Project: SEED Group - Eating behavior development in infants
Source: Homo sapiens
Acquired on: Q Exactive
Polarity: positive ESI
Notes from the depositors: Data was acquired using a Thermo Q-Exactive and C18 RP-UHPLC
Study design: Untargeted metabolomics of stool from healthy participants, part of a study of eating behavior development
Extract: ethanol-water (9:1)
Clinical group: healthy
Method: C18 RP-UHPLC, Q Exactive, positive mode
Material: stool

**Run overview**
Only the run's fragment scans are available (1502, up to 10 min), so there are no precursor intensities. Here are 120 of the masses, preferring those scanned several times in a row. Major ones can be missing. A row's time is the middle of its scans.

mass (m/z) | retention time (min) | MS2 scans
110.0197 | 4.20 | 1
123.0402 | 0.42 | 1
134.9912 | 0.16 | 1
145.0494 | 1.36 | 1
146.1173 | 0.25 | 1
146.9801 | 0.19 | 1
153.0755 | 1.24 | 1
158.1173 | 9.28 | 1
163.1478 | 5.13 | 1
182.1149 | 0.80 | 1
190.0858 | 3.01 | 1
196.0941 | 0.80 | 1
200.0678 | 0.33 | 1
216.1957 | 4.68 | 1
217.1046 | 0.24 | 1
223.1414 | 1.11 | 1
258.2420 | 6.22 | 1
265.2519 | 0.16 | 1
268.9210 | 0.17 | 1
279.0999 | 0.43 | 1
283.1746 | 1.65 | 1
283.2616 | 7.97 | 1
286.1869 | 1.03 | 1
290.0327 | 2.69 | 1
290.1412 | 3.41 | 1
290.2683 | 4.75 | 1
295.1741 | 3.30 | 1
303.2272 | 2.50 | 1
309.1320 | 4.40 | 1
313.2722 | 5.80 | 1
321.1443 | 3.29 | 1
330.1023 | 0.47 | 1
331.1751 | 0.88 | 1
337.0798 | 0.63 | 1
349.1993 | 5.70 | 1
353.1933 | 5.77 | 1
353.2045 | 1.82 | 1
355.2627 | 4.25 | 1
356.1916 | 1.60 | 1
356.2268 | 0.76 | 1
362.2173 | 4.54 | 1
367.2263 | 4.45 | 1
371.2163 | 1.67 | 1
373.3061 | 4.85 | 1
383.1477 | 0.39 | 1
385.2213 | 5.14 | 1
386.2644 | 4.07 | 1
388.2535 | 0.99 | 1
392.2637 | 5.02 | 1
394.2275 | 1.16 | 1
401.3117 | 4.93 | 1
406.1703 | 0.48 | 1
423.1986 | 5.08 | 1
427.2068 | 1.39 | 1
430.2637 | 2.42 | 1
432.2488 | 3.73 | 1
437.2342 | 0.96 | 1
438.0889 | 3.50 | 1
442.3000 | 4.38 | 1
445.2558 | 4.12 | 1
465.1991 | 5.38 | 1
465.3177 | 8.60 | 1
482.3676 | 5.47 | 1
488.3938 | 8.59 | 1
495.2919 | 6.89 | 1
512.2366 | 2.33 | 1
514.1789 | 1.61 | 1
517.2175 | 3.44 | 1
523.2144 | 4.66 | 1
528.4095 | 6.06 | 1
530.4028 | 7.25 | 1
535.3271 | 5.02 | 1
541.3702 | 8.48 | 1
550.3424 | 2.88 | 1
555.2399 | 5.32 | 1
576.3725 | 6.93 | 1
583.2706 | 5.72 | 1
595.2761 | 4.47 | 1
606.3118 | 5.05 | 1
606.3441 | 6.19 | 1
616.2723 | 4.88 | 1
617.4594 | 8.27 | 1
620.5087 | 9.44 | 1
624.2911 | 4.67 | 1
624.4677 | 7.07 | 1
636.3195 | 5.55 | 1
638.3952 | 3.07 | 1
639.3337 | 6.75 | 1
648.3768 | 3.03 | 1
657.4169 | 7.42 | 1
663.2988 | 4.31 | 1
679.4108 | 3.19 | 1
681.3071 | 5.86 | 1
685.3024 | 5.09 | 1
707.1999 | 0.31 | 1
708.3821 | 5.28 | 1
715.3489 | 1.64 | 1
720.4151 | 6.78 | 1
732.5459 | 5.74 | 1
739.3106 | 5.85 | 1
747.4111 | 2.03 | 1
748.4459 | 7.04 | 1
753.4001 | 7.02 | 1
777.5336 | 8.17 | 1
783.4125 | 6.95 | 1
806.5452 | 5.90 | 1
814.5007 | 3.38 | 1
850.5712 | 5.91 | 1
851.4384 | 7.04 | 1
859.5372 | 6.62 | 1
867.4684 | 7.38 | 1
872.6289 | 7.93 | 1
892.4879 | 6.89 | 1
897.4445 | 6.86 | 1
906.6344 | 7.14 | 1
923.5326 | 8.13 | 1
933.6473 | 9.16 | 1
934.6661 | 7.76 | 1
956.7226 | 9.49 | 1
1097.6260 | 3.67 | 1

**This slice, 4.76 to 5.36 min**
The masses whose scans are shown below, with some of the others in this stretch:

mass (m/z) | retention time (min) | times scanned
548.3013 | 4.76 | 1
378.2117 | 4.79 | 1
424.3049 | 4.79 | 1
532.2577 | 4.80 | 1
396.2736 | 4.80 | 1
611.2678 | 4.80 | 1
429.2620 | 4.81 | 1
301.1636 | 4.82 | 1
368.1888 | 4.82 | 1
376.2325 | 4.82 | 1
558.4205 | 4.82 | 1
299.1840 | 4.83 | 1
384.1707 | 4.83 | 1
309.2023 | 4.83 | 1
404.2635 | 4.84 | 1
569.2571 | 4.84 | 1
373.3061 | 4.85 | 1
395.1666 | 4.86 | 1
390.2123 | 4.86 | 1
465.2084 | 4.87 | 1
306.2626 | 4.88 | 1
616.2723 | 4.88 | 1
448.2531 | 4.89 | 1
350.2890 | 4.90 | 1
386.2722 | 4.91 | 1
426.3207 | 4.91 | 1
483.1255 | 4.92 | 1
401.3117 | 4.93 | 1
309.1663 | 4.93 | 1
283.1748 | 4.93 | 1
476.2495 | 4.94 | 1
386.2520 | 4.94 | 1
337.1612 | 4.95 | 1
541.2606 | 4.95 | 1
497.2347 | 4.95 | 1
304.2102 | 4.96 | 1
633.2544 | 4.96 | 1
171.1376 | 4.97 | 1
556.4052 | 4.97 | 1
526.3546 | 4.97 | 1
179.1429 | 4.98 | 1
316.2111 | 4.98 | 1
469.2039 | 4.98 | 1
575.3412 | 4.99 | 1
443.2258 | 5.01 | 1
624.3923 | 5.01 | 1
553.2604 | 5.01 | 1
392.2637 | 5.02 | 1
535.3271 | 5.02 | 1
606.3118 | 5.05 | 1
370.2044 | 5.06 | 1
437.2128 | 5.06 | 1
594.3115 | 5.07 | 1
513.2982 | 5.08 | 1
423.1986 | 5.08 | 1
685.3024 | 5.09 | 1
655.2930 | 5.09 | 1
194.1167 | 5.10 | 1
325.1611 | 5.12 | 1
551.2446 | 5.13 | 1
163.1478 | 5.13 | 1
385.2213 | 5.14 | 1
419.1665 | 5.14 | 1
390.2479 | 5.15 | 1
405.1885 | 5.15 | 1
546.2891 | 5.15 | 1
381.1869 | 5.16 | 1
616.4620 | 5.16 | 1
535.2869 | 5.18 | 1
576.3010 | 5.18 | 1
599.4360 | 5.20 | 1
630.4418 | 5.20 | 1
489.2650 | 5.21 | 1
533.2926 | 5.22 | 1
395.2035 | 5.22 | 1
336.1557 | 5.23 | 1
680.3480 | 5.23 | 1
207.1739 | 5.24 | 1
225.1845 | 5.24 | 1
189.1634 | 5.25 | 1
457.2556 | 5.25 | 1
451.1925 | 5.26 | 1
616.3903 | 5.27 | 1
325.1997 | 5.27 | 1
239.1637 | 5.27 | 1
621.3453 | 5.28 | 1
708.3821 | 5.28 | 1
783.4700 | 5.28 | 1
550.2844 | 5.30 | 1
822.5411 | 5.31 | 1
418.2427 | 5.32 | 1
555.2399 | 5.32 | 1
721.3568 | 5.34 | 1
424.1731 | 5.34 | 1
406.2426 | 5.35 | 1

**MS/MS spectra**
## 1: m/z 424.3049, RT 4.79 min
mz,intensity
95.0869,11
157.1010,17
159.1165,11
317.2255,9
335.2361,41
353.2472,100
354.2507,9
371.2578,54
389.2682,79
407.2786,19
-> [M+NH4]+ of C24H38O5; probably CC(CCC(=O)O)C1CCC2C3C(=O)C(O)C4CC(O)CCC4(C)C3CCC12C or a near isomer.
Ranked candidates for C24H38O5 [M+NH4]+:
  CC(CCC(=O)O)C1CCC2C3C(=O)C(O)C4CC(O)CCC4(C)C3CCC12C (0.14)
  something else (0.86)
Assigned peaks:
  157.1010 C12H13+
  159.1165 C12H15+
  335.2361 C24H31O+
  353.2472 C24H33O2+
  371.2578 C24H35O3+ (2 H2O + NH3 lost)
  389.2682 C24H37O4+ (H2O + NH3 lost)
  407.2786 C24H39O5+ (NH3 lost)

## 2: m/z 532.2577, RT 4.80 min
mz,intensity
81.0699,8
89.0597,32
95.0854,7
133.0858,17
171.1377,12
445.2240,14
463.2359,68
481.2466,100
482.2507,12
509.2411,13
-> Best ion formula, uncertain: C25H42NO9S+. This scan alone may not settle the call.
Assigned peaks:
  81.0699 C6H9+
  89.0597 C4H9O2+
  95.0854 C7H11+
  171.1377 C10H19O2+
  445.2240 C22H37O7S+ (C3H5NO2 lost)
  463.2359 C22H39O8S+ (C3H3NO lost)

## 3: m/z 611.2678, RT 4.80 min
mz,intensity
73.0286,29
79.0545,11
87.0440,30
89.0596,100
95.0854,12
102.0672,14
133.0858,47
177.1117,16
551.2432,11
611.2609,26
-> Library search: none. Ranked ion formulas (unconfirmed): C30H43O13+ 0.74. Top candidate: [M+H]+ of C30H42O13. If C30H43O13+: peaks explained: 177.1117 C8H17O4+, 95.0854 C7H11+, 89.0596 C4H9O2+, 87.0440 C4H7O2+, 79.0545 C6H7+, 73.0286 C3H5O2+.

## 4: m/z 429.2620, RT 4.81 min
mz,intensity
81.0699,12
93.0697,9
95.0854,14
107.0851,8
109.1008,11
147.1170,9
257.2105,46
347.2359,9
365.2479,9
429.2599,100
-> Appears at about the same time as scan 1, and the two masses fit one molecule, C24H38O5, as [M+NH4]+ there and [M+Na]+ here. Without that clue: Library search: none. No confident formula. Low-mass fragments fit 147.1170 C11H15+, 109.1008 C8H13+, 107.0851 C8H11+, 95.0854 C7H11+, 93.0697 C7H9+, 81.0699 C6H9+.

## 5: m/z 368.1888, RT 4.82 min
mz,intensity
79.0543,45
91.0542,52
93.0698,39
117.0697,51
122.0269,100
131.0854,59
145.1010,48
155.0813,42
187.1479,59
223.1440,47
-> Likely formula C19H29NO4S ([M+H]+, ion C19H30NO4S+).
Assigned peaks:
  79.0543 C6H7+
  91.0542 C7H7+
  93.0698 C7H9+
  117.0697 C9H9+
  122.0269 C3H8NO2S+
  131.0854 C10H11+
  145.1010 C11H13+
  187.1479 C14H19+

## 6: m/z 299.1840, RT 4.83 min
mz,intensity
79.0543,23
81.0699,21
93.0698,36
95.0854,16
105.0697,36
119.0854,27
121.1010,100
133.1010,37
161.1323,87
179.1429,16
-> Likely formula C16H26O5 ([M+H]+, ion C16H27O5+).
Assigned peaks:
  79.0543 C6H7+
  81.0699 C6H9+
  93.0698 C7H9+
  95.0854 C7H11+
  105.0697 C8H9+
  119.0854 C9H11+
  121.1010 C9H13+
  161.1323 C12H17+
  179.1429 C12H19O+

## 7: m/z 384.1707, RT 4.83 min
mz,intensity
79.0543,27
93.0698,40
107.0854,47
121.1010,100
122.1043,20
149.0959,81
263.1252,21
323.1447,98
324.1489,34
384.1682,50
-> Likely formula C17H28O8 ([M+Na]+, ion C17H28NaO8+). What was isolated is the M+1 isotope of that ion.

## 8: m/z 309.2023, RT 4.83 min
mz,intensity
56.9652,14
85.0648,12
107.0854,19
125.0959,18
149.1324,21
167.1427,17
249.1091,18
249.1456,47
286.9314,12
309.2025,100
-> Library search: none. No confident formula. Low-mass fragments fit 167.1427 C11H19O+, 125.0959 C8H13O+, 107.0854 C8H11+, 85.0648 C5H9O+.

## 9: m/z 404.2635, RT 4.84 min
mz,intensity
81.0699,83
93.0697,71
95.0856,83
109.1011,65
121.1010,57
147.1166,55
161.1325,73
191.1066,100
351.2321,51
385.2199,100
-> Best ion formula, uncertain: C20H38NO7+.
Assigned peaks:
  81.0699 C6H9+
  93.0697 C7H9+
  95.0856 C7H11+
  109.1011 C8H13+
  121.1010 C9H13+
  147.1166 C11H15+
  161.1325 C12H17+
  191.1066 C12H15O2+

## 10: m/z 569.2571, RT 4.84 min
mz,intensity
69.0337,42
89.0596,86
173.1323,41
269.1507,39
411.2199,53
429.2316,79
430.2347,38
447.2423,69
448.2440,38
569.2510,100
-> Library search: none. No confident formula. Low-mass fragments fit 173.1323 C13H17+, 89.0596 C4H9O2+, 69.0337 C4H5O+.

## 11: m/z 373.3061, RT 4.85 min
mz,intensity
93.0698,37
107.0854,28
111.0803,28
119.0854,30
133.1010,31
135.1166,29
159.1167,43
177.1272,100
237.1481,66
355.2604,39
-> Best ion formula, uncertain: C20H41N2O4+. This scan alone may not settle the call.
Assigned peaks:
  93.0698 C7H9+
  107.0854 C8H11+
  111.0803 C7H11O+
  119.0854 C9H11+
  135.1166 C10H15+
  159.1167 C12H15+
  177.1272 C12H17O+

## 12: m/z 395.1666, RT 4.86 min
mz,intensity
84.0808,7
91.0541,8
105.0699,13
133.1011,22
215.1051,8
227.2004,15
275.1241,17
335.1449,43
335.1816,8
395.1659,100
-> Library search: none. Ranked ion formulas (unconfirmed): C15H27N2O10+ 0.10. Precursor loses C2H4O2 to 335.1449, C6H12O6 to 215.1051. Low-mass fragments fit 105.0699 C8H9+, 91.0541 C7H7+, 84.0808 C5H10N+.

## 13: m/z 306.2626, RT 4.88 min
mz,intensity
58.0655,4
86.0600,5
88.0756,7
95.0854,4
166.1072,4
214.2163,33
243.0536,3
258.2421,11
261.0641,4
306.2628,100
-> Best ion formula, uncertain: C16H36NO4+. This scan alone may not settle the call.
Ranked candidates for C16H35NO4 [M+H]+:
  3-[decyl(2,3-dihydroxypropyl)amino]propane-1,2-diol, CCCCCCCCCCN(CC(O)CO)CC(O)CO (0.06)
  CCCCCCCCCC[N+]([O-])(CCO)CCOCCO (in silico) (0.04)
  something else (0.90)
Assigned peaks:
  58.0655 C3H8N+
  86.0600 C4H8NO+
  88.0756 C4H10NO+
  95.0854 C7H11+
  166.1072 C6H16NO4+
  214.2163 C13H28NO+ (C3H8O3 lost)
  258.2421 C15H32NO2+ (CH4O2 lost)
  306.2628 precursor

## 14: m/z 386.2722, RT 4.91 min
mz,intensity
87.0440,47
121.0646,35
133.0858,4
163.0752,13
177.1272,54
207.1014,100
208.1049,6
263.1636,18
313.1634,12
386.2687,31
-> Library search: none. Ranked ion formulas (unconfirmed): C21H40NO3S+ 0.38. Low-mass fragments fit 121.0646 C8H9O+, 87.0440 C4H7O2+.

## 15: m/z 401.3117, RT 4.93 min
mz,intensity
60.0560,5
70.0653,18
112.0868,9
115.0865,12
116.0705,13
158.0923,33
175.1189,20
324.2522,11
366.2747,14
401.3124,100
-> [M+H]+ of C20H40N4O4. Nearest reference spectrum 3-hydroxytetradecanoyl arginine, CCCCCCCCCCCC(O)CC(=O)NC(CCCNC(=N)N)C(=O)O; the fit is partial, so an isomer is as likely. Chain, branch and double-bond positions are not determined.
Assigned peaks:
  70.0653 C4H8N+
  112.0868 C5H10N3+
  115.0865 C5H11N2O+
  116.0705 C5H10NO2+
  158.0923 C6H12N3O2+
  175.1189 C6H15N4O2+
  324.2522 C19H34NO3+ (CH7N3O lost)
  366.2747 C20H36N3O3+ (H2O + NH3 lost)
  401.3124 precursor

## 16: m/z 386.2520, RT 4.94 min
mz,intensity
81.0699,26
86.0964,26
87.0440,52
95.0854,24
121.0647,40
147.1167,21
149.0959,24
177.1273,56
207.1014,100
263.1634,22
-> Ion formula C20H36NO6+; adduct and structure open.
Assigned peaks:
  81.0699 C6H9+
  87.0440 C4H7O2+
  95.0854 C7H11+
  121.0647 C8H9O+
  147.1167 C11H15+
  149.0959 C10H13O+
  177.1273 C12H17O+
  207.1014 C12H15O3+

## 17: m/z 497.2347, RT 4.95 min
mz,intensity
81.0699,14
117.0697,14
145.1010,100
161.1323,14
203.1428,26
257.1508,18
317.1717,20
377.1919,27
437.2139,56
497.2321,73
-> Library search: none. Ranked ion formulas (unconfirmed): C23H38NaO10+ 0.10. Precursor loses C2H4O2 to 437.2139, C6H12O6 to 317.1717. Low-mass fragments fit 161.1323 C12H17+, 145.1010 C11H13+, 117.0697 C9H9+, 81.0699 C6H9+.

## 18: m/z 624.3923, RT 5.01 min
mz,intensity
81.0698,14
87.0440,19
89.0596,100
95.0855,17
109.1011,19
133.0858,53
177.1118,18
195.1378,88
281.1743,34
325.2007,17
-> Likely formula C30H54O12 ([M+NH4]+, ion C30H58NO12+).
Assigned peaks:
  81.0698 C6H9+
  87.0440 C4H7O2+
  89.0596 C4H9O2+
  95.0855 C7H11+
  109.1011 C8H13+
  177.1118 C8H17O4+
  195.1378 C12H19O2+
  281.1743 C16H25O4+
  325.2007 C18H29O5+

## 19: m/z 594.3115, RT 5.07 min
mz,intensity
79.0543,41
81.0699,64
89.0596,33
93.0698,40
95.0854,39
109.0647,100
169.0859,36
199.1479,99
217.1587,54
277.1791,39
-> Likely formula C27H44O13 ([M+NH4]+, ion C27H48NO13+).
Assigned peaks:
  79.0543 C6H7+
  81.0699 C6H9+
  89.0596 C4H9O2+
  93.0698 C7H9+
  95.0854 C7H11+
  109.0647 C7H9O+
  169.0859 C9H13O3+
  199.1479 C15H19+
  217.1587 C15H21O+
  277.1791 C17H25O3+

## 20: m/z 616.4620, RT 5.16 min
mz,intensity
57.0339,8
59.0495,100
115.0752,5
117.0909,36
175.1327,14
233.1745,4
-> [M+NH4]+ of C30H62O11, probably PPG (10), CC(O)COC(C)COC(C)COC(C)COC(C)COC(C)COC(C)COC(C)COC(C)COC(C)CO. Class: Organooxygen compounds.
Ranked candidates for C30H62O11 [M+NH4]+:
  PPG (10), CC(O)COC(C)COC(C)COC(C)COC(C)COC(C)COC(C)COC(C)COC(C)COC(C)CO (0.81)
  CC(O)COC(C)COC(C)COC(C)COC(C)COCC(C)OCC(C)OCC(C)OCC(C)OCC(C)O (0.06)
  something else (0.13)
Assigned peaks:
  57.0339 C3H5O+
  59.0495 C3H7O+
  115.0752 C6H11O2+
  117.0909 C6H13O2+
  175.1327 C9H19O3+
  233.1745 C12H25O4+

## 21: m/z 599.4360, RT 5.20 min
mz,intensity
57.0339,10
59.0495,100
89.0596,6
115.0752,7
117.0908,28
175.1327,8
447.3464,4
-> Elutes with scan 20, and the two masses fit one molecule, C30H62O11, as [M+NH4]+ there and [M+H]+ here. Going by this scan only: Tentatively CC(O)COC(C)COC(C)COC(C)COC(C)COCC(C)OCC(C)OCC(C)OCC(C)OCC(C)O or a related isomer (C30H62O11, [M+H]+).
Assigned peaks:
  57.0339 C3H5O+
  59.0495 C3H7O+
  89.0596 C4H9O2+
  115.0752 C6H11O2+
  117.0908 C6H13O2+
  175.1327 C9H19O3+

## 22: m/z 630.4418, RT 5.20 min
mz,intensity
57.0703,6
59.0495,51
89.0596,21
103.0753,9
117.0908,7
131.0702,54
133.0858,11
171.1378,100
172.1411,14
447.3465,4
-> [M+NH4]+ of C30H60O12; best candidate, uncertain: CCCCCCCC(=O)OCCOCCOCCOCCOCCOCCOCCOCCOCCOCCOCC. Class: Fatty Acyls.
Ranked candidates for C30H60O12 [M+NH4]+:
  CCCCCCCC(=O)OCCOCCOCCOCCOCCOCCOCCOCCOCCOCCOCC (0.63)
  something else (0.37)
Assigned peaks:
  57.0703 C4H9+
  59.0495 C3H7O+
  89.0596 C4H9O2+
  103.0753 C5H11O2+
  117.0908 C6H13O2+
  131.0702 C6H11O3+
  171.1378 C10H19O2+

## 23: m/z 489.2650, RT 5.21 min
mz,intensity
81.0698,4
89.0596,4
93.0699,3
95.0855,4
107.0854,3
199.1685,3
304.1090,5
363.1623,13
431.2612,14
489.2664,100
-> Likely formula C22H42O10 ([M+Na]+, ion C22H42NaO10+). This scan alone may not settle the call.
Ranked candidates for C22H42O10 [M+Na]+:
  CCCCCCCC(=O)OCCOCCOCCOCCOCCOCCOCC(=O)O (0.35)
  CCCCC(CC)C(=O)OCCOCCOCCOCCOCCOCCOCC(=O)O (0.23)
  something else (0.42)
Assigned peaks:
  81.0698 C6H9+
  89.0596 C4H9O2+
  93.0699 C7H9+
  95.0855 C7H11+
  107.0854 C8H11+
  199.1685 C12H23O2+
  363.1623 C14H28NaO9+
  431.2612 C20H40NaO8+ (C2H2O2 lost)
  489.2664 precursor

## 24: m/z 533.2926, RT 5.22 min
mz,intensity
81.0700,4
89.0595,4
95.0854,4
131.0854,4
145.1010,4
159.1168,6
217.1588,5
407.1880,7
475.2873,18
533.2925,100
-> Likely formula C24H46O11 ([M+Na]+, ion C24H46NaO11+). This scan alone may not settle the call.
Ranked candidates for C24H46O11 [M+Na]+:
  CCCCCCCC(=O)OCCOCCOCCOCCOCCOCCOCCOCC(=O)O (0.36)
  CCCCC(CC)C(=O)OCCOCCOCCOCCOCCOCCOCCOCC(=O)O (0.09)
  something else (0.55)
Assigned peaks:
  81.0700 C6H9+
  89.0595 C4H9O2+
  95.0854 C7H11+
  131.0854 C10H11+
  145.1010 C11H13+
  159.1168 C12H15+
  217.1588 C15H21O+
  407.1880 C16H32NaO10+
  533.2925 precursor

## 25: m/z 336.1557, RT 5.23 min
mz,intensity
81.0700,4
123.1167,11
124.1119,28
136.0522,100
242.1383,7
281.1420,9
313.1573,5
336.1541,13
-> Best ion formula, uncertain: C15H27ClNO5+.
Ranked candidates for C15H26ClNO5 [M+H]+:
  CC1(C)CC(OC(=O)CCC(=O)O)CC(C)(C)N1OCCCl (in silico) (0.15)
  something else (0.85)
Assigned peaks:
  81.0700 C6H9+
  123.1167 C9H15+
  124.1119 C8H14N+
  136.0522 C5H11ClNO+
  242.1383 C12H20NO4+ (C3H7ClO lost)
  336.1541 precursor

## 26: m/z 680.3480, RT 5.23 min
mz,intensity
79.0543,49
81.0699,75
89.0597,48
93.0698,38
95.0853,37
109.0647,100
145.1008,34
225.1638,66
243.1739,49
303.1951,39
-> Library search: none. Ranked ion formulas (unconfirmed): C31H54NO15+ 0.71. Top candidate: [M+NH4]+ of C31H50O15. If C31H54NO15+: assigned ions: 303.1951 C19H27O3+, 243.1739 C17H23O+, 225.1638 C17H21+, 145.1008 C11H13+, 109.0647 C7H9O+, 95.0853 C7H11+, 93.0698 C7H9+, 89.0597 C4H9O2+, 81.0699 C6H9+, 79.0543 C6H7+.

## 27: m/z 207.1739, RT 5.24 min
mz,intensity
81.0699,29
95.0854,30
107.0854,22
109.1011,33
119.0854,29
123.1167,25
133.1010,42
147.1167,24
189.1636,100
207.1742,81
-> Ion formula C14H23O+; adduct and structure open.
Assigned peaks:
  81.0699 C6H9+
  95.0854 C7H11+
  107.0854 C8H11+
  109.1011 C8H13+ (C6H10O lost)
  119.0854 C9H11+ (C5H12O lost)
  123.1167 C9H15+ (C5H8O lost)
  147.1167 C11H15+ (C3H8O lost)
  189.1636 C14H21+ (H2O lost)
  207.1742 precursor

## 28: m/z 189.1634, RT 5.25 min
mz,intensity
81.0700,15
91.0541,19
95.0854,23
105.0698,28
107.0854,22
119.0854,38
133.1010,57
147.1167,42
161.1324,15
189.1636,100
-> Ion formula C14H21+; adduct and structure open.
Ranked candidates for C14H22O [M+H-H2O]+:
  C=C(C)C1CCC2(C)CCC(O)C=C2C1 (0.07)
  CC1(O)CCC2C=CCC3C(C21)C3(C)C (in silico) (0.03)
  CC1=CC2(C=CC(C)O2)C(C(C)C)CC1 (0.03)
  something else (0.87)
Assigned peaks:
  81.0700 C6H9+
  91.0541 C7H7+ (C7H14 lost)
  95.0854 C7H11+ (C7H10 lost)
  105.0698 C8H9+ (C6H12 lost)
  107.0854 C8H11+ (C6H10 lost)
  119.0854 C9H11+ (C5H10 lost)
  147.1167 C11H15+ (C3H6 lost)
  161.1324 C12H17+ (C2H4 lost)
  189.1636 precursor

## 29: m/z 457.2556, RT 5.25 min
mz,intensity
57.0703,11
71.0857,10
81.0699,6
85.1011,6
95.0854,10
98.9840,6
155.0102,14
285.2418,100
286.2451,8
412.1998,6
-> Tentatively the lipid LPG 14:0 (C20H41O9P, [M+H]+).
Assigned peaks:
  57.0703 C4H9+
  71.0857 C5H11+
  81.0699 C6H9+
  85.1011 C6H13+
  95.0854 C7H11+
  98.9840 H4O4P+
  155.0102 C3H8O5P+
  285.2418 C17H33O3+

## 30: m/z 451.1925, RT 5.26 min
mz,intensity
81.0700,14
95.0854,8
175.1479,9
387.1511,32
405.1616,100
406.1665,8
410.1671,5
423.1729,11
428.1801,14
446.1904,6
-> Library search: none. No confident formula. Low-mass fragments fit 95.0854 C7H11+, 81.0700 C6H9+.

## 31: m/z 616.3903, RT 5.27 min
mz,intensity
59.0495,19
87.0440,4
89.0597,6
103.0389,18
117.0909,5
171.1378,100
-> [M+NH4]+ of C28H54O13, probably CCCCCCCC(=O)OCCOCCOCCOCCOCCOCCOCCOCCOCCOCC(=O)O. Class: Carboxylic acids and derivatives.
Ranked candidates for C28H54O13 [M+NH4]+:
  CCCCCCCC(=O)OCCOCCOCCOCCOCCOCCOCCOCCOCCOCC(=O)O (0.74)
  CCCCC(CC)C(=O)OCCOCCOCCOCCOCCOCCOCCOCCOCCOCC(=O)O (0.04)
  something else (0.22)
Assigned peaks:
  59.0495 C3H7O+
  87.0440 C4H7O2+
  89.0597 C4H9O2+
  103.0389 C4H7O3+ from *CCOCC(=O)O
  117.0909 C6H13O2+
  171.1378 C10H19O2+ from *CCOC(=O)CCCCCCC

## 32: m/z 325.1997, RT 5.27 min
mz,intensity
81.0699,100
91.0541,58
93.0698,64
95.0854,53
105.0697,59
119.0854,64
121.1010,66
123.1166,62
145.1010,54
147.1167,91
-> Best ion formula, uncertain: C16H30NaO5+. This scan alone may not settle the call.
Assigned peaks:
  81.0699 C6H9+
  91.0541 C7H7+
  93.0698 C7H9+
  95.0854 C7H11+
  105.0697 C8H9+
  119.0854 C9H11+
  121.1010 C9H13+
  123.1166 C9H15+
  145.1010 C11H13+
  147.1167 C11H15+

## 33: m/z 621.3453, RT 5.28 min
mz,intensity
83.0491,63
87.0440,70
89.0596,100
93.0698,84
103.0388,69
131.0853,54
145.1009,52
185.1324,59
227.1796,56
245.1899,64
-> Comes out with scan 31, and the two masses fit one molecule, C28H54O13, as [M+NH4]+ there and [M+Na]+ here. [M+Na]+ of C28H54O13; best candidate, uncertain: CCCCCCCC(=O)OCCOCCOCCOCCOCCOCCOCCOCCOCCOCC(=O)O. This ion alone may not settle the call.
Assigned peaks:
  83.0491 C5H7O+
  87.0440 C4H7O2+
  89.0596 C4H9O2+
  93.0698 C7H9+
  103.0388 C4H7O3+
  131.0853 C10H11+
  145.1009 C11H13+
  185.1324 C14H17+
  227.1796 C17H23+
  245.1899 C17H25O+

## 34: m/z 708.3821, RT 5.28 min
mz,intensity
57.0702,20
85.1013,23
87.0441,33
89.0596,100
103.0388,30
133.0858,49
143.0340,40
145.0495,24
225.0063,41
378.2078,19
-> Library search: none. No confident formula. Low-mass fragments fit 103.0388 C4H7O3+, 89.0596 C4H9O2+, 87.0441 C4H7O2+, 85.1013 C6H13+, 57.0702 C4H9+.

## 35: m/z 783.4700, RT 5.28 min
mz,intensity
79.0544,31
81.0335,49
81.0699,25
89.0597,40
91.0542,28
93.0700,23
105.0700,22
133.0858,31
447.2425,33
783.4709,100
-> [M+Na]+ of C36H72O16; best candidate, uncertain: CCCCCCCC(=O)OCCOCCOCCOCCOCCOCCOCCOCCOCCOCCOCCOCCOCCOCCO. This ion alone may not settle the call.
Assigned peaks:
  79.0544 C6H7+
  81.0335 C5H5O+
  81.0699 C6H9+
  89.0597 C4H9O2+
  91.0542 C7H7+
  93.0700 C7H9+
  105.0700 C8H9+
  447.2425 C18H39O12+
  783.4709 precursor

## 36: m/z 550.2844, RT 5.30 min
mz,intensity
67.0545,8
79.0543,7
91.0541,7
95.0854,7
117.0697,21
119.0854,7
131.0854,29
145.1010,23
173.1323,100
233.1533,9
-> Likely formula C25H40O12 ([M+NH4]+, ion C25H44NO12+).
Assigned peaks:
  67.0545 C5H7+
  79.0543 C6H7+
  91.0541 C7H7+
  95.0854 C7H11+
  117.0697 C9H9+
  119.0854 C9H11+
  131.0854 C10H11+
  145.1010 C11H13+
  173.1323 C13H17+
  233.1533 C15H21O2+

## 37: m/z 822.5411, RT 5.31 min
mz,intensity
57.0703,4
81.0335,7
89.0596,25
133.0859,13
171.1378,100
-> [M+NH4]+ of C38H76O17, probably CCCCCCCC(=O)OCCOCCOCCOCCOCCOCCOCCOCCOCCOCCOCCOCCOCCOCCOCCO.
Ranked candidates for C38H76O17 [M+NH4]+:
  CCCCCCCC(=O)OCCOCCOCCOCCOCCOCCOCCOCCOCCOCCOCCOCCOCCOCCOCCO (0.70)
  CCCCC(CC)C(=O)OCCOCCOCCOCCOCCOCCOCCOCCOCCOCCOCCOCCOCCOCCOCCO (0.04)
  something else (0.26)
Assigned peaks:
  57.0703 C4H9+ from *CCCC
  81.0335 C5H5O+
  89.0596 C4H9O2+ from *CCOCCO
  171.1378 C10H19O2+ from *CCOC(=O)CCCCCCC

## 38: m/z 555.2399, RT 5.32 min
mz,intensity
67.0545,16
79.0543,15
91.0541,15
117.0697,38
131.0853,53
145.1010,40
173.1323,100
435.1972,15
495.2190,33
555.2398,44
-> Appears at about the same time as scan 36, and the two masses fit one molecule, C25H40O12, as [M+NH4]+ there and [M+Na]+ here. The ion is then C25H40NaO12+.
Assigned peaks:
  67.0545 C5H7+
  79.0543 C6H7+
  91.0541 C7H7+
  117.0697 C9H9+
  131.0853 C10H11+
  145.1010 C11H13+
  173.1323 C13H17+
  435.1972 C21H32NaO8+
  495.2190 C23H36NaO10+ (C2H4O2 lost)
  555.2398 precursor

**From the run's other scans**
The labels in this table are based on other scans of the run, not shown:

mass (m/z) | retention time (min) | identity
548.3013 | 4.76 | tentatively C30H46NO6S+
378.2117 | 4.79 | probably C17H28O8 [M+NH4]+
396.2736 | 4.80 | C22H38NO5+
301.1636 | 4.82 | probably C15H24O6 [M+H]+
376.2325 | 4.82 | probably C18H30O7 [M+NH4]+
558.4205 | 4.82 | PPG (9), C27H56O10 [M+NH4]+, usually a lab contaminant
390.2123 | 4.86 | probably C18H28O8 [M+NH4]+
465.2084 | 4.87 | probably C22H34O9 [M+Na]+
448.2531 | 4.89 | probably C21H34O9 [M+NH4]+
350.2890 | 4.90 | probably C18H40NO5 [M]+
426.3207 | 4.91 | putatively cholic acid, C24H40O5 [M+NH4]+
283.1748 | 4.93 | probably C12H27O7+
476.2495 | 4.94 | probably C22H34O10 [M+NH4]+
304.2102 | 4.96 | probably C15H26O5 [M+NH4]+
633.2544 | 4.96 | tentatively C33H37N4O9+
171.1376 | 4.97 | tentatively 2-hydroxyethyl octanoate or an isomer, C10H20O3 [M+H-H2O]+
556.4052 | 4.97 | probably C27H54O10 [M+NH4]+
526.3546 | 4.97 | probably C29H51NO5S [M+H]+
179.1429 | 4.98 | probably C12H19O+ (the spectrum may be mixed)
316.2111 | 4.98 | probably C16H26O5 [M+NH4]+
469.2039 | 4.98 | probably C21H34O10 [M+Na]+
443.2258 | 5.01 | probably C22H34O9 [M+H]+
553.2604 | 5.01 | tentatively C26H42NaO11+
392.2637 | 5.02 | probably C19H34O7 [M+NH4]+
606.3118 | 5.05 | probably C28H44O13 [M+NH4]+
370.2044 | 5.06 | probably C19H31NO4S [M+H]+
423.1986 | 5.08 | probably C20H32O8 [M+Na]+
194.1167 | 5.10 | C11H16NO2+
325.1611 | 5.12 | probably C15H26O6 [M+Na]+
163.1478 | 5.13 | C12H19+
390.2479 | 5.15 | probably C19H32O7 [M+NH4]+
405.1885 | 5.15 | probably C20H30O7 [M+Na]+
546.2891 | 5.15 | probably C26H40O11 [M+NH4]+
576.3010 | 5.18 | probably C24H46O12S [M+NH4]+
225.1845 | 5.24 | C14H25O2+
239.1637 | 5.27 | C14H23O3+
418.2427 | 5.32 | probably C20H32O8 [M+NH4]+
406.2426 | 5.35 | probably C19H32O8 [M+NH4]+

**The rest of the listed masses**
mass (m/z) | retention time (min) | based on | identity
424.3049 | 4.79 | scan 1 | likely CC(CCC(=O)O)C1CCC2C3C(=O)C(O)C4CC(O)CCC4(C)C3CCC12C or an isomer, C24H38O5 [M+NH4]+
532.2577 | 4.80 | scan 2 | tentatively C25H42NO9S+
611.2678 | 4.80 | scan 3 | no label
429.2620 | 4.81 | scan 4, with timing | probably [M+Na]+ of the molecule that gives 424.3049 (C24H38O5)
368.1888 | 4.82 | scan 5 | probably C19H29NO4S [M+H]+
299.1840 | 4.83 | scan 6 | probably C16H26O5 [M+H]+
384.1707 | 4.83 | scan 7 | perhaps an isotope peak of C17H28NaO8+
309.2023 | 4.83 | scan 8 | no label
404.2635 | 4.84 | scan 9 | tentatively C20H38NO7+
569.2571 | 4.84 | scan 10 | no label
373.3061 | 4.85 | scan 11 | tentatively C20H41N2O4+
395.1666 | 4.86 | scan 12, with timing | probably [M+Na]+ of the molecule that gives 390.2123 (C18H28O8)
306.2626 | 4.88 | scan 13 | tentatively C16H36NO4+
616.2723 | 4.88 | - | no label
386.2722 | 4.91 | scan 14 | no label
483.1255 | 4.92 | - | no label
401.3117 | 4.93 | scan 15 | tentatively 3-hydroxytetradecanoyl arginine or an isomer, C20H40N4O4 [M+H]+
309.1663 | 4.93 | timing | probably [M+Na]+ of the molecule that gives 304.2102 (C15H26O5)
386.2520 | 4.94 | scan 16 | C20H36NO6+
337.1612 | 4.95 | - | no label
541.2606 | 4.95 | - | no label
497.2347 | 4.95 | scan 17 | no label
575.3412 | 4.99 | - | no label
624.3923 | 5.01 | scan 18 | probably C30H54O12 [M+NH4]+
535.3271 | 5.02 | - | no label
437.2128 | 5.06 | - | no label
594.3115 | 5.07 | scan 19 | probably C27H44O13 [M+NH4]+
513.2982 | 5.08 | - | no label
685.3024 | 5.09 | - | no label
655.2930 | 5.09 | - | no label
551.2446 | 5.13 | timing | probably [M+Na]+ of the molecule that gives 546.2891 (C26H40O11)
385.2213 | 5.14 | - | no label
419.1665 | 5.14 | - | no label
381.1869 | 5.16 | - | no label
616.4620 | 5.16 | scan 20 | likely PPG (10), C30H62O11 [M+NH4]+, usually a lab contaminant
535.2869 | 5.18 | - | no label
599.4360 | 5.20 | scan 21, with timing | tentatively CC(O)COC(C)COC(C)COC(C)COC(C)COCC(C)OCC(C)OCC(C)OCC(C)OCC(C)O or an isomer, C30H62O11 [M+H]+, usually a lab contaminant, though it may just be [M+H]+ of the molecule that gives 616.4620 (likely PPG (10)), usually a lab contaminant
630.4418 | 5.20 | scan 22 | tentatively CCCCCCCC(=O)OCCOCCOCCOCCOCCOCCOCCOCCOCCOCCOCC, C30H60O12 [M+NH4]+, usually a lab contaminant
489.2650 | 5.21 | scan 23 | probably C22H42O10 [M+Na]+
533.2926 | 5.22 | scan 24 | probably C24H46O11 [M+Na]+
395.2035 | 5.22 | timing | probably [M+Na]+ of the molecule that gives 390.2479 (C19H32O7)
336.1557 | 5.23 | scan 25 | tentatively C15H27ClNO5+
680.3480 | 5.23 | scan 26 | no label
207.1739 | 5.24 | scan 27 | C14H23O+
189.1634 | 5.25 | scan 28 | C14H21+
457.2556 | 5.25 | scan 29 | tentatively LPG 14:0, C20H41O9P [M+H]+
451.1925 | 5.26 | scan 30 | no label
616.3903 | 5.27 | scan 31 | likely CCCCCCCC(=O)OCCOCCOCCOCCOCCOCCOCCOCCOCCOCC(=O)O, C28H54O13 [M+NH4]+, usually a lab contaminant
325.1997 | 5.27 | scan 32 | tentatively C16H30NaO5+
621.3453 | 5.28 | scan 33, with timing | probably [M+Na]+ of the molecule that gives 616.3903 (C28H54O13), usually a lab contaminant
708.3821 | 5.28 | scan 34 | no label
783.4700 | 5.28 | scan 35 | tentatively CCCCCCCC(=O)OCCOCCOCCOCCOCCOCCOCCOCCOCCOCCOCCOCCOCCOCCO, C36H72O16 [M+Na]+, usually a lab contaminant
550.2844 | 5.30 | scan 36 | probably C25H40O12 [M+NH4]+
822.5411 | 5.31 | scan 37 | likely CCCCCCCC(=O)OCCOCCOCCOCCOCCOCCOCCOCCOCCOCCOCCOCCOCCOCCOCCO, C38H76O17 [M+NH4]+, usually a lab contaminant
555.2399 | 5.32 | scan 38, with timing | probably [M+Na]+ of the molecule that gives 550.2844 (C25H40O12)
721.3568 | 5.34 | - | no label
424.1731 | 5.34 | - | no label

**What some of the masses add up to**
- At 4.79 min, 2 masses probably come from one molecule, likely CC(CCC(=O)O)C1CCC2C3C(=O)C(O)C4CC(O)CCC4(C)C3CCC12C or an isomer (C24H38O5): 424.3049 [M+NH4]+ and 429.2620 [M+Na]+.
- At 4.86 min, 2 masses probably come from one molecule, C18H28O8: 390.2123 [M+NH4]+ and 395.1666 [M+Na]+.
- At 4.96 min, 2 masses probably come from one molecule, C15H26O5: 304.2102 [M+NH4]+ and 309.1663 [M+Na]+.
- At 5.15 min, 2 masses probably come from one molecule, C19H32O7: 390.2479 [M+NH4]+ and 395.2035 [M+Na]+.
- At 5.15 min, 2 masses probably come from one molecule, C26H40O11: 546.2891 [M+NH4]+ and 551.2446 [M+Na]+.
- At 5.27 min, 2 masses probably come from one molecule, likely CCCCCCCC(=O)OCCOCCOCCOCCOCCOCCOCCOCCOCCOCC(=O)O (C28H54O13), usually a lab contaminant: 616.3903 [M+NH4]+ and 621.3453 [M+Na]+.
- At 5.30 min, 2 masses probably come from one molecule, C25H40O12: 550.2844 [M+NH4]+ and 555.2399 [M+Na]+.